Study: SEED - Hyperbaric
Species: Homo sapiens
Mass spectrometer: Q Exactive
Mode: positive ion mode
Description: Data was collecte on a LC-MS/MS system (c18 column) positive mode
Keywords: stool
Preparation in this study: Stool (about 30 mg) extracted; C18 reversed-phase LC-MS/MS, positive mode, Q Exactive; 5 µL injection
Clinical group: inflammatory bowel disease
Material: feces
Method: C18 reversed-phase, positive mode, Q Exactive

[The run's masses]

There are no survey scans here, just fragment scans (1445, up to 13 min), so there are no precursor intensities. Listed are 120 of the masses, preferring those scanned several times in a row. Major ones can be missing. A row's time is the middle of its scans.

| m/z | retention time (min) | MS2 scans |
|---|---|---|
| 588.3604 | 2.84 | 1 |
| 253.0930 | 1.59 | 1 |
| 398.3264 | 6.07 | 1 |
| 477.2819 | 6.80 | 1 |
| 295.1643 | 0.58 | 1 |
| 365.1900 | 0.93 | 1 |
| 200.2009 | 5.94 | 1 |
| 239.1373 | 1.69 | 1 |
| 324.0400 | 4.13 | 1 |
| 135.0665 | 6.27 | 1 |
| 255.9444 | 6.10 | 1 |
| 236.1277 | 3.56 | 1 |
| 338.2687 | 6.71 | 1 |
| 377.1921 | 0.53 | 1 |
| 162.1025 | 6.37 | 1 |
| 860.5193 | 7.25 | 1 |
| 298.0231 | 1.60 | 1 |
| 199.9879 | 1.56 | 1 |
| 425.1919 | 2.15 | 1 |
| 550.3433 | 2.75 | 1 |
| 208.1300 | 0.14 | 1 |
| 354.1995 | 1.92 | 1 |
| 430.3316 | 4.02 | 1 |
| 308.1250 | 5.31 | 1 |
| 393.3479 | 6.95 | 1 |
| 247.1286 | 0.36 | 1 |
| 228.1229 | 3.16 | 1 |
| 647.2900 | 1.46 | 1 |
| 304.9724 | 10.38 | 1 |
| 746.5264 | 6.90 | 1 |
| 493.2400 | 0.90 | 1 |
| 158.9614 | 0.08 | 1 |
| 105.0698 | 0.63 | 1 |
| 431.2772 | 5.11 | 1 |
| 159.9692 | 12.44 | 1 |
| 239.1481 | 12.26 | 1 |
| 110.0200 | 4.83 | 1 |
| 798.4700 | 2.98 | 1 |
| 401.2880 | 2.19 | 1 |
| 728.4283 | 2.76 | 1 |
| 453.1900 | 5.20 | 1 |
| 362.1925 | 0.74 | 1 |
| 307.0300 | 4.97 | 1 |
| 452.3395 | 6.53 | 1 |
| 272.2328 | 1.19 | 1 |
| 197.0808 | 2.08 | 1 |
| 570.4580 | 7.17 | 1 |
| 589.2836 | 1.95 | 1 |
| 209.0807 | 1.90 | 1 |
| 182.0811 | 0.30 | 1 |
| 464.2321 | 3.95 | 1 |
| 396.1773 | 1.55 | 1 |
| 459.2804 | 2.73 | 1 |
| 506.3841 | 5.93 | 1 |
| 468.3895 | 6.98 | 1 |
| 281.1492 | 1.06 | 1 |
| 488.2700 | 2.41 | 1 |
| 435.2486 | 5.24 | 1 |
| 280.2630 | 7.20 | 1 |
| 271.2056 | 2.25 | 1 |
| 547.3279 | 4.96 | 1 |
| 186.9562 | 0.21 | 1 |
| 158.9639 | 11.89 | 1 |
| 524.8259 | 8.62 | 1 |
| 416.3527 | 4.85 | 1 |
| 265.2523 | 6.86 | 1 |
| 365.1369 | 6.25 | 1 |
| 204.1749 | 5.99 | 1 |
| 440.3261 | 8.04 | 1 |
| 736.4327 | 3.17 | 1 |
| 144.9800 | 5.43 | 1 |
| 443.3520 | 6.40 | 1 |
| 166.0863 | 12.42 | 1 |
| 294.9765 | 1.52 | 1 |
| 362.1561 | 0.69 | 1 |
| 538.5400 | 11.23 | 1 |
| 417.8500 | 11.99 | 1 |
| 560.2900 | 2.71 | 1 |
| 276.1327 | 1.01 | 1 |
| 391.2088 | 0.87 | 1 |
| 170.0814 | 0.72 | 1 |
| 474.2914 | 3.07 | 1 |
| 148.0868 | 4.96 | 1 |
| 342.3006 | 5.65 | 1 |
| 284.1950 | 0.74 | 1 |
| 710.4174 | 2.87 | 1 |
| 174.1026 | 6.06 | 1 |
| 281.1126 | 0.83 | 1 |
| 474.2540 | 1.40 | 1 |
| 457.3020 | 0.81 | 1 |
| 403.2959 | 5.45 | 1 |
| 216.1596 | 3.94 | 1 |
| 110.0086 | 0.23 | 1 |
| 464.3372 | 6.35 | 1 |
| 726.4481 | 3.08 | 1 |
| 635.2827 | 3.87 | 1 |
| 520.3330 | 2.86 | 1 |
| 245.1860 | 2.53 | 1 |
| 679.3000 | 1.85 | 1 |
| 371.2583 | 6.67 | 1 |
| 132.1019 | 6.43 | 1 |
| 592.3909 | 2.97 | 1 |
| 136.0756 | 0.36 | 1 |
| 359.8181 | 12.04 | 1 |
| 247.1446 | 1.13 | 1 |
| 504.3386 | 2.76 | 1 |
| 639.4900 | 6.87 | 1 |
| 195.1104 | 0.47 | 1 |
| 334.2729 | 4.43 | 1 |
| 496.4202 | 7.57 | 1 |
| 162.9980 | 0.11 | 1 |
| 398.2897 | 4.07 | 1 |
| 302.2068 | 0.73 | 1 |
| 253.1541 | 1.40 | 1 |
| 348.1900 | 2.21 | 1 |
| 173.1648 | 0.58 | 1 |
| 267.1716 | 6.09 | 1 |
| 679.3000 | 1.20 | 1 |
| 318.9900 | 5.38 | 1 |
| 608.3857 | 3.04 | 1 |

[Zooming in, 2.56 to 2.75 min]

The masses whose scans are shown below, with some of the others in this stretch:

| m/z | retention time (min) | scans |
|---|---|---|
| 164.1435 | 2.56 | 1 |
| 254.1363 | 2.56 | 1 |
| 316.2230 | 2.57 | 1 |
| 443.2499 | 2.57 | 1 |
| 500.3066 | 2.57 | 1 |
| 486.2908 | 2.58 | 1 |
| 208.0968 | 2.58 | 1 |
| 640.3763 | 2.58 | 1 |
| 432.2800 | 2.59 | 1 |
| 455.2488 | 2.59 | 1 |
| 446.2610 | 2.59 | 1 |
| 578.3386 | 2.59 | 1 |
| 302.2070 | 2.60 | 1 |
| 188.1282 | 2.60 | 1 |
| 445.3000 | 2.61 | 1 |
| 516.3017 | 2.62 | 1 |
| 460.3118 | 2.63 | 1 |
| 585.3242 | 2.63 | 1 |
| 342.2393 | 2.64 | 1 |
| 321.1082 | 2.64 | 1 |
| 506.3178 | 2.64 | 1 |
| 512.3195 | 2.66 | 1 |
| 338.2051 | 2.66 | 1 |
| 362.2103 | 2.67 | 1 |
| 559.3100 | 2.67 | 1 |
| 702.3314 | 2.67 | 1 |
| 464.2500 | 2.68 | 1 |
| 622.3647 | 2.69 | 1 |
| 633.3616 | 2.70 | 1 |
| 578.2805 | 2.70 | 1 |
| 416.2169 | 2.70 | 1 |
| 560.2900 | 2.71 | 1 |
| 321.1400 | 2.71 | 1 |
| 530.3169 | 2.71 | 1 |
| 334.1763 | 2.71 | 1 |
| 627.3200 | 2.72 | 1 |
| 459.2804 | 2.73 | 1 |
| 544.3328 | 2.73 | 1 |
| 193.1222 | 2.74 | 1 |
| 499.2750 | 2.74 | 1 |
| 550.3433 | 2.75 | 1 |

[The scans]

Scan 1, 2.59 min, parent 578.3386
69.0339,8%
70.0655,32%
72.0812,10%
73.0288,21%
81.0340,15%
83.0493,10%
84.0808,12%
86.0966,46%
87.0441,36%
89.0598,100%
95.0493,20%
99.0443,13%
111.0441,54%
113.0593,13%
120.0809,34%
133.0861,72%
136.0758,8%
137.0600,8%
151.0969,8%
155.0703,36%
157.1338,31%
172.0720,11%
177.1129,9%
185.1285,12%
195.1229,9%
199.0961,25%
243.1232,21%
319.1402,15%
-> Composition C24H52NO14+; not identified further.

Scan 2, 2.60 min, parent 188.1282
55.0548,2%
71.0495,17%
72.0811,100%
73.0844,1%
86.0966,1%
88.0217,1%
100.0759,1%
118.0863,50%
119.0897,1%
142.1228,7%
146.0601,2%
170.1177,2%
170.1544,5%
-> Ion C9H18NO3+, likely [M+H]+ of C9H17NO3; structure open. Class: Carboxylic acids and derivatives.
Possible structures for C9H17NO3 [M+H]+ (probability): 2-(butanoylamino)pentanoic acid, CCCC(=O)NC(CCC)C(=O)O: 6%; 3-methyl-2-(2-methylpropanoylamino)butanoic acid, CC(C)C(=O)NC(C(=O)O)C(C)C: 6%; Val-C4:0, CCCC(=O)NC(C(=O)O)C(C)C (in silico): 4%; other: 84%

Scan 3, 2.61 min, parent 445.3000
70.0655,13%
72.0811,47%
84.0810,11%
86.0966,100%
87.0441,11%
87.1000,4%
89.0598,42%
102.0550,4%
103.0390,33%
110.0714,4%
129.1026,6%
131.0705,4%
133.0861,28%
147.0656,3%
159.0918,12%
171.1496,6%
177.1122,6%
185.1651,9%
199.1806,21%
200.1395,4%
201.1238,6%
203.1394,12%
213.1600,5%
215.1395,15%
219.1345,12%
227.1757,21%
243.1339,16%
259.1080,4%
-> Ion C21H41N4O6+, likely [M+H]+ of C21H40N4O6; structure open.

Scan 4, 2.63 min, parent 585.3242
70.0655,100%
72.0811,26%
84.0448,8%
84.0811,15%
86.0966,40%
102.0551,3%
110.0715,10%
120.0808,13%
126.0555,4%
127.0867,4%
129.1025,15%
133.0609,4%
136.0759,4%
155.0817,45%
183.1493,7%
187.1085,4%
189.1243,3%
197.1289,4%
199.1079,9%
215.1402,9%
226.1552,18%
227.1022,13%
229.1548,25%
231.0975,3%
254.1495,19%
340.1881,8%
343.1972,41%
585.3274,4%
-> Ion C26H45N6O9+, likely [M+H]+ of C26H44N6O9; structure open.

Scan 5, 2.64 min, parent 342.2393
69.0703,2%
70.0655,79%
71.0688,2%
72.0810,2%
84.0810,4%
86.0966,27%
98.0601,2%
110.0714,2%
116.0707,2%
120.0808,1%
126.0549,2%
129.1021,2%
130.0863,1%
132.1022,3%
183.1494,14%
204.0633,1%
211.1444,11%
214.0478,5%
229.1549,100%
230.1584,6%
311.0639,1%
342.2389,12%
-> Assigned product ions: 229.1549 C11H21N2O3+, 211.1444 C11H19N2O2+, 183.1494 C10H19N2O+, 86.0966 C5H12N+, 84.0810 C5H10N+, 70.0655 C4H8N+. diprotin A, C17H31N3O4, [M+H]+, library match (level 2). SMILES C(NC(=O)C1CCCN1C(=O)C(N)C(C)CC)(C(=O)O)C(C)CC A positional isomer or stereoisomer could give the same spectrum.

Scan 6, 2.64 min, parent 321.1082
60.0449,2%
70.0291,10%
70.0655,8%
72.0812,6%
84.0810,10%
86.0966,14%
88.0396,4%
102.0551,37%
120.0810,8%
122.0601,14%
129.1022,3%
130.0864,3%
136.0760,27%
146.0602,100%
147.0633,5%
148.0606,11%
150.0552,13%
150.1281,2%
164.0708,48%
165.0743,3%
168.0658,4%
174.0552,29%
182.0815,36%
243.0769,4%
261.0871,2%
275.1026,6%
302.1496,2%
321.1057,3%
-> Peaks explained: 164.0708 C9H10NO2+, 146.0602 C9H8NO+, 102.0551 C4H8NO2+. Ion C15H17N2O6+, likely [M+H]+ of C15H16N2O6; structure open.
Possible structures for C15H16N2O6 [M+H]+ (probability): COC(=O)CC(NC(=O)CC1C(=O)Nc2ccccc21)C(=O)O: 21%; O=C(O)CCC(NC(=O)CC1C(=O)Nc2ccccc21)C(=O)O (in silico): 4%; other: 75%

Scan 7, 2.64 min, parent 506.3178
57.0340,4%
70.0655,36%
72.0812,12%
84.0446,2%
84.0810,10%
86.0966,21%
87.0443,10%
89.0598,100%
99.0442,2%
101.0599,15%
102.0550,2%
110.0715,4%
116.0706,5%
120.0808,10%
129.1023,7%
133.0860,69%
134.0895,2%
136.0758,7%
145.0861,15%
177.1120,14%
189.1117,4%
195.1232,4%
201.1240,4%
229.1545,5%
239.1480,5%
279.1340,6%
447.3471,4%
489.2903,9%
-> Fragment formulas: 133.0860 C6H13O3+, 89.0598 C4H9O2+. Tentative composition C21H48NO12+.

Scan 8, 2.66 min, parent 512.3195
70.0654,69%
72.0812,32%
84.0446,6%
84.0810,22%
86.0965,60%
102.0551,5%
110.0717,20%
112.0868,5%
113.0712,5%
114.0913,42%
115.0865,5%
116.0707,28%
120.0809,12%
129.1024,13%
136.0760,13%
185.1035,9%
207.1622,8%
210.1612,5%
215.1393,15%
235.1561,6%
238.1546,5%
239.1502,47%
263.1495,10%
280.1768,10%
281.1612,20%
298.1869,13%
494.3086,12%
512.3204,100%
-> Ion C23H42N7O6+, likely [M+H]+ of C23H41N7O6; structure open.

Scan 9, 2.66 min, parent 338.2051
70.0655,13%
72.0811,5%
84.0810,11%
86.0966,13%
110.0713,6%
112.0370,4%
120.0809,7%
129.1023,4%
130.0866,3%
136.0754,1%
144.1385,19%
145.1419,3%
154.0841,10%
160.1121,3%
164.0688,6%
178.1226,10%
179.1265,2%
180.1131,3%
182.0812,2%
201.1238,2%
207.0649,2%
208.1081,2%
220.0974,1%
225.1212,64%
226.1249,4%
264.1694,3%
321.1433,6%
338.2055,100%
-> Ion C15H29N3NaO4+, likely [M+Na]+ of C15H29N3O4; structure open.

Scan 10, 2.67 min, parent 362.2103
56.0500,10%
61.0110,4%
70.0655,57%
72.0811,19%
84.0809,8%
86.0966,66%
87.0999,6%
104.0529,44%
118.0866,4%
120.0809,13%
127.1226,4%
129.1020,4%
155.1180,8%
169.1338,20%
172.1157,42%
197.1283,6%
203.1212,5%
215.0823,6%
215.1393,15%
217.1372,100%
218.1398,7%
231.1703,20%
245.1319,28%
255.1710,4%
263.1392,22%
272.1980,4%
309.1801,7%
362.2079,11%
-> Ion C16H32N3O4S+, likely [M+H]+ of C16H31N3O4S; structure open.

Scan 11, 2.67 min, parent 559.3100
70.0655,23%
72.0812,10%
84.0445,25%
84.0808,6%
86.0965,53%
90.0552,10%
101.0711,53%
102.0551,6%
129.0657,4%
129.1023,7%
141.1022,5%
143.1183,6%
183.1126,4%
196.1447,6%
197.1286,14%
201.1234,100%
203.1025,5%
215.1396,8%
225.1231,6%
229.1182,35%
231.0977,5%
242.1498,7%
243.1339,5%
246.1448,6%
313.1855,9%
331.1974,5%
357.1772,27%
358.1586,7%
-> Ion C24H43N6O9+, likely [M+H]+ of C24H42N6O9; structure open.
Possible structures for C24H42N6O9 [M+H]+ (probability): CC(C)CC(NC(=O)C(N)CC(=O)O)C(=O)NC(CCC(N)=O)C(=O)NC(CC(C)C)C(=O)NC(C)C(=O)O (in silico): 10%; other: 90%

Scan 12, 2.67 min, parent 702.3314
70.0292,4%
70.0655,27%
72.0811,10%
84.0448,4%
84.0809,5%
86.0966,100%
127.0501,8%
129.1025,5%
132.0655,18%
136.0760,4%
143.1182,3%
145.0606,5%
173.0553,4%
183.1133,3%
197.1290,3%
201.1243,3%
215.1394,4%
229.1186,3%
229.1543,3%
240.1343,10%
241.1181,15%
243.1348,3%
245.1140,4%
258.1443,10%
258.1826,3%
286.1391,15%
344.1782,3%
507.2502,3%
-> By mass alone: 132.0655 C5H10NO3+, 127.0501 C5H7N2O2+, 86.0966 C5H12N+, 72.0811 C4H10N+, 70.0655 C4H8N+.

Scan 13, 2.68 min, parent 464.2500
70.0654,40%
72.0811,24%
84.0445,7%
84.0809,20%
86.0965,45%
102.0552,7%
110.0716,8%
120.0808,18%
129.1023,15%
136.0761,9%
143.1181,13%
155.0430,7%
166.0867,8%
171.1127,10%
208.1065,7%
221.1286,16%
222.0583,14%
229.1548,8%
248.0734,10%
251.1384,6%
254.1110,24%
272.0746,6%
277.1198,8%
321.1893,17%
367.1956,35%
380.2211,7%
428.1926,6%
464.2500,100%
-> Ion C20H35N5NaO6+, likely [M+Na]+ of C20H35N5O6; structure open. This scan alone may not settle the call.

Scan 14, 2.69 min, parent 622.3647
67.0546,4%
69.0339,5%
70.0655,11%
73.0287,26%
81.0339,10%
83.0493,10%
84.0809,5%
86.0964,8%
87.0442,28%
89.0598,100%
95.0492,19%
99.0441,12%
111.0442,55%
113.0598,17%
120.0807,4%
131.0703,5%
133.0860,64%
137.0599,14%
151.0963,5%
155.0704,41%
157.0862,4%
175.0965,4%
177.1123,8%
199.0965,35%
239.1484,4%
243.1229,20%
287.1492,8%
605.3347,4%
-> Formula candidates: C26H56NO15+, score 0.40. By mass alone: 155.0704 C8H11O3+, 133.0860 C6H13O3+, 111.0442 C6H7O2+, 89.0598 C4H9O2+, 87.0442 C4H7O2+.

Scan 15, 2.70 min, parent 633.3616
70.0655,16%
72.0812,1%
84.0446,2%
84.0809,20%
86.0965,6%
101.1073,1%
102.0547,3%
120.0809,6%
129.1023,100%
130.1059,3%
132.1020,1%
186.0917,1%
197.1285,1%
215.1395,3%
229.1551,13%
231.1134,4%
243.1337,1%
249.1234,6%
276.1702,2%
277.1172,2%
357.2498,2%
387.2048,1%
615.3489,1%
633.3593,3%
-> Tentative composition C31H49N6O8+. This spectrum alone may not be enough to confirm it.

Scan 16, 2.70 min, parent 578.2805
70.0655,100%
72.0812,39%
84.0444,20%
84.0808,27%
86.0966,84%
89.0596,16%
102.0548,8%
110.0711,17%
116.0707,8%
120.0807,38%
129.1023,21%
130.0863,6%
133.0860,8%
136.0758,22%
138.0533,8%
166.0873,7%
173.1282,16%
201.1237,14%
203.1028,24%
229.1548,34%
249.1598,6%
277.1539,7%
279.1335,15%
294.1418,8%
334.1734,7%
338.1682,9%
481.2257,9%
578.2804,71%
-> By mass alone: 120.0807 C8H10N+, 86.0966 C5H12N+, 84.0808 C5H10N+, 72.0812 C4H10N+, 70.0655 C4H8N+.

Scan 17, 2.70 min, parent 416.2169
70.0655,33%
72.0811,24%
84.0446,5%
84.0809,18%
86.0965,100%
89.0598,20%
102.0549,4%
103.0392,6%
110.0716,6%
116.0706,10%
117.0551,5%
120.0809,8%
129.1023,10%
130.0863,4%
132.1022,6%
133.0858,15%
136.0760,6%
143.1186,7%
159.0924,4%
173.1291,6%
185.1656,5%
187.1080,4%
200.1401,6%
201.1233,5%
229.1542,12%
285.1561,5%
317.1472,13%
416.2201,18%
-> By mass alone: 89.0598 C4H9O2+, 86.0965 C5H12N+, 84.0809 C5H10N+, 72.0811 C4H10N+, 70.0655 C4H8N+.

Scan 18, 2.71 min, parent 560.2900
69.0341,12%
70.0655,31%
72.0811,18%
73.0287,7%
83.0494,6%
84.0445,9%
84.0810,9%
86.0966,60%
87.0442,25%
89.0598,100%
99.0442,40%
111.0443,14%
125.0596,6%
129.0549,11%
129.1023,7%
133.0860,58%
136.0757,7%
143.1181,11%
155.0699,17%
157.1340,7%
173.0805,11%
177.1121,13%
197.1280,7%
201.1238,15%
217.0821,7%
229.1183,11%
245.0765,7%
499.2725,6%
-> By mass alone: 133.0860 C6H13O3+, 99.0442 C5H7O2+, 89.0598 C4H9O2+, 86.0966 C5H12N+, 70.0655 C4H8N+.

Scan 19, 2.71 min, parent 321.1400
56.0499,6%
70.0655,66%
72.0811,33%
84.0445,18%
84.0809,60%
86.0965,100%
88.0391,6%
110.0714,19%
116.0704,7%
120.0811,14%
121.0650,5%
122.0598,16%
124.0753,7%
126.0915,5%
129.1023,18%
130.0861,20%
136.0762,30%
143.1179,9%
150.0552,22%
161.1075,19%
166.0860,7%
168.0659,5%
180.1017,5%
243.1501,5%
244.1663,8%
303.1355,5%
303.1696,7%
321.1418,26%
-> Formula candidates: C11H21N4O7+, score 0.38. By mass alone: 136.0762 C8H10NO+, 86.0965 C5H12N+, 84.0809 C5H10N+, 72.0811 C4H10N+, 70.0655 C4H8N+.

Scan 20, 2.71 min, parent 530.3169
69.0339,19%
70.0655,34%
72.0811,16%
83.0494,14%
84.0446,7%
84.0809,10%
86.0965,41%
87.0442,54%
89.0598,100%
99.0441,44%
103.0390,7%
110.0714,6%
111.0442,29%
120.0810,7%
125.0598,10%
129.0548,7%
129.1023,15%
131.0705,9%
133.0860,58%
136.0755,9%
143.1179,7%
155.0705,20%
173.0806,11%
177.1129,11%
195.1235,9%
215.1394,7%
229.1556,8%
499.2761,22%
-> Fragment formulas: 133.0860 C6H13O3+, 89.0598 C4H9O2+, 87.0442 C4H7O2+. Tentative composition C23H48NO12+.

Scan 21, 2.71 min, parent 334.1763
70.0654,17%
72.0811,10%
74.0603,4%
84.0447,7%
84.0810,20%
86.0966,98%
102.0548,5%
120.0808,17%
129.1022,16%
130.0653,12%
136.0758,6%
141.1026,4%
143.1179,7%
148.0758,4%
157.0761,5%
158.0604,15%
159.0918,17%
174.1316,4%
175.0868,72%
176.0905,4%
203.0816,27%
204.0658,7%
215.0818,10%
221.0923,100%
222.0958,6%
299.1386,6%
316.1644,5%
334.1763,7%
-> Ion C17H24N3O4+, likely [M+H]+ of C17H23N3O4; structure open.
Possible structures for C17H23N3O4 [M+H]+ (probability): CC(C)CC(N)C(=O)NC(CC1C(=O)Nc2ccccc21)C(=O)O (in silico): 11%; other: 89%

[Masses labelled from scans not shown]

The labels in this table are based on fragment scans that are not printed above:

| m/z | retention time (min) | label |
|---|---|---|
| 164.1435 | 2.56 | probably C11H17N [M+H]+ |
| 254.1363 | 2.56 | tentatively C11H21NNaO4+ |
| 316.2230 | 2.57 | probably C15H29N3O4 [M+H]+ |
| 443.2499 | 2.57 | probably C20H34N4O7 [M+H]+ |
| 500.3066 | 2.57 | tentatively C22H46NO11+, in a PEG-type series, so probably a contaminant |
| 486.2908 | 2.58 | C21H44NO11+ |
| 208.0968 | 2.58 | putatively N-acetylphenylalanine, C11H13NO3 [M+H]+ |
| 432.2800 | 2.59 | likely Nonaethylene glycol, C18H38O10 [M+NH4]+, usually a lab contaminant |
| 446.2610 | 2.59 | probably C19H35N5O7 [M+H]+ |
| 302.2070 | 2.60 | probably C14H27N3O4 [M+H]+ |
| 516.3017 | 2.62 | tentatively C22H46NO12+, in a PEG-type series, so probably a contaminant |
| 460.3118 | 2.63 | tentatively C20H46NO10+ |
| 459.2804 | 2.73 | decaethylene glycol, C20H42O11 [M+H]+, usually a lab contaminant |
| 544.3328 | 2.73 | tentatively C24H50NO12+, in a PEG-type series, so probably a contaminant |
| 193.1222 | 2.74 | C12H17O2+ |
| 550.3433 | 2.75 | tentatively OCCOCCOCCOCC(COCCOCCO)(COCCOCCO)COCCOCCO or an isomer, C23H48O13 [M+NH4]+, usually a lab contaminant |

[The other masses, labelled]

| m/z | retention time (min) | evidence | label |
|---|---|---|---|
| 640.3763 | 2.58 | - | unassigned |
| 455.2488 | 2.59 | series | probably a PEG-type polymer or detergent, one of a series with steps of C2H4O |
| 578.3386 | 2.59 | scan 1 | C24H52NO14+ |
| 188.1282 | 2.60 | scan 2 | probably C9H17NO3 [M+H]+ |
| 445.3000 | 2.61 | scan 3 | probably C21H40N4O6 [M+H]+ |
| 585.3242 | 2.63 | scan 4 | probably C26H44N6O9 [M+H]+ |
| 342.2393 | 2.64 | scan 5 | putatively diprotin A or an isomer, C17H31N3O4 [M+H]+ |
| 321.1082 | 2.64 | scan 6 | probably C15H16N2O6 [M+H]+ |
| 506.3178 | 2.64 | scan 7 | tentatively C21H48NO12+, in a PEG-type series, so probably a contaminant |
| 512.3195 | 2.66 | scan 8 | probably C23H41N7O6 [M+H]+ |
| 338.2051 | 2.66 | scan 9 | probably C15H29N3O4 [M+Na]+ |
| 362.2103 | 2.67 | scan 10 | probably C16H31N3O4S [M+H]+ |
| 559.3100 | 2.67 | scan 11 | probably C24H42N6O9 [M+H]+ |
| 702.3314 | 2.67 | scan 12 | unassigned |
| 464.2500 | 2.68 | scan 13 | probably C20H35N5O6 [M+Na]+ |
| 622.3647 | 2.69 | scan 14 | unassigned |
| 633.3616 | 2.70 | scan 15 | tentatively C31H49N6O8+ |
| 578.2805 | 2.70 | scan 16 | unassigned |
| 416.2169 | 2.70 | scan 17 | unassigned |
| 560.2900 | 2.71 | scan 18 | unassigned |
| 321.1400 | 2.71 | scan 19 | unassigned |
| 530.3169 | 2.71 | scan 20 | tentatively C23H48NO12+ |
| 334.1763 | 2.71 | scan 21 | probably C17H23N3O4 [M+H]+ |
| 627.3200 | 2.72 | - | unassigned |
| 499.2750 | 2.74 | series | probably a PEG-type polymer or detergent, one of a series with steps of C2H4O |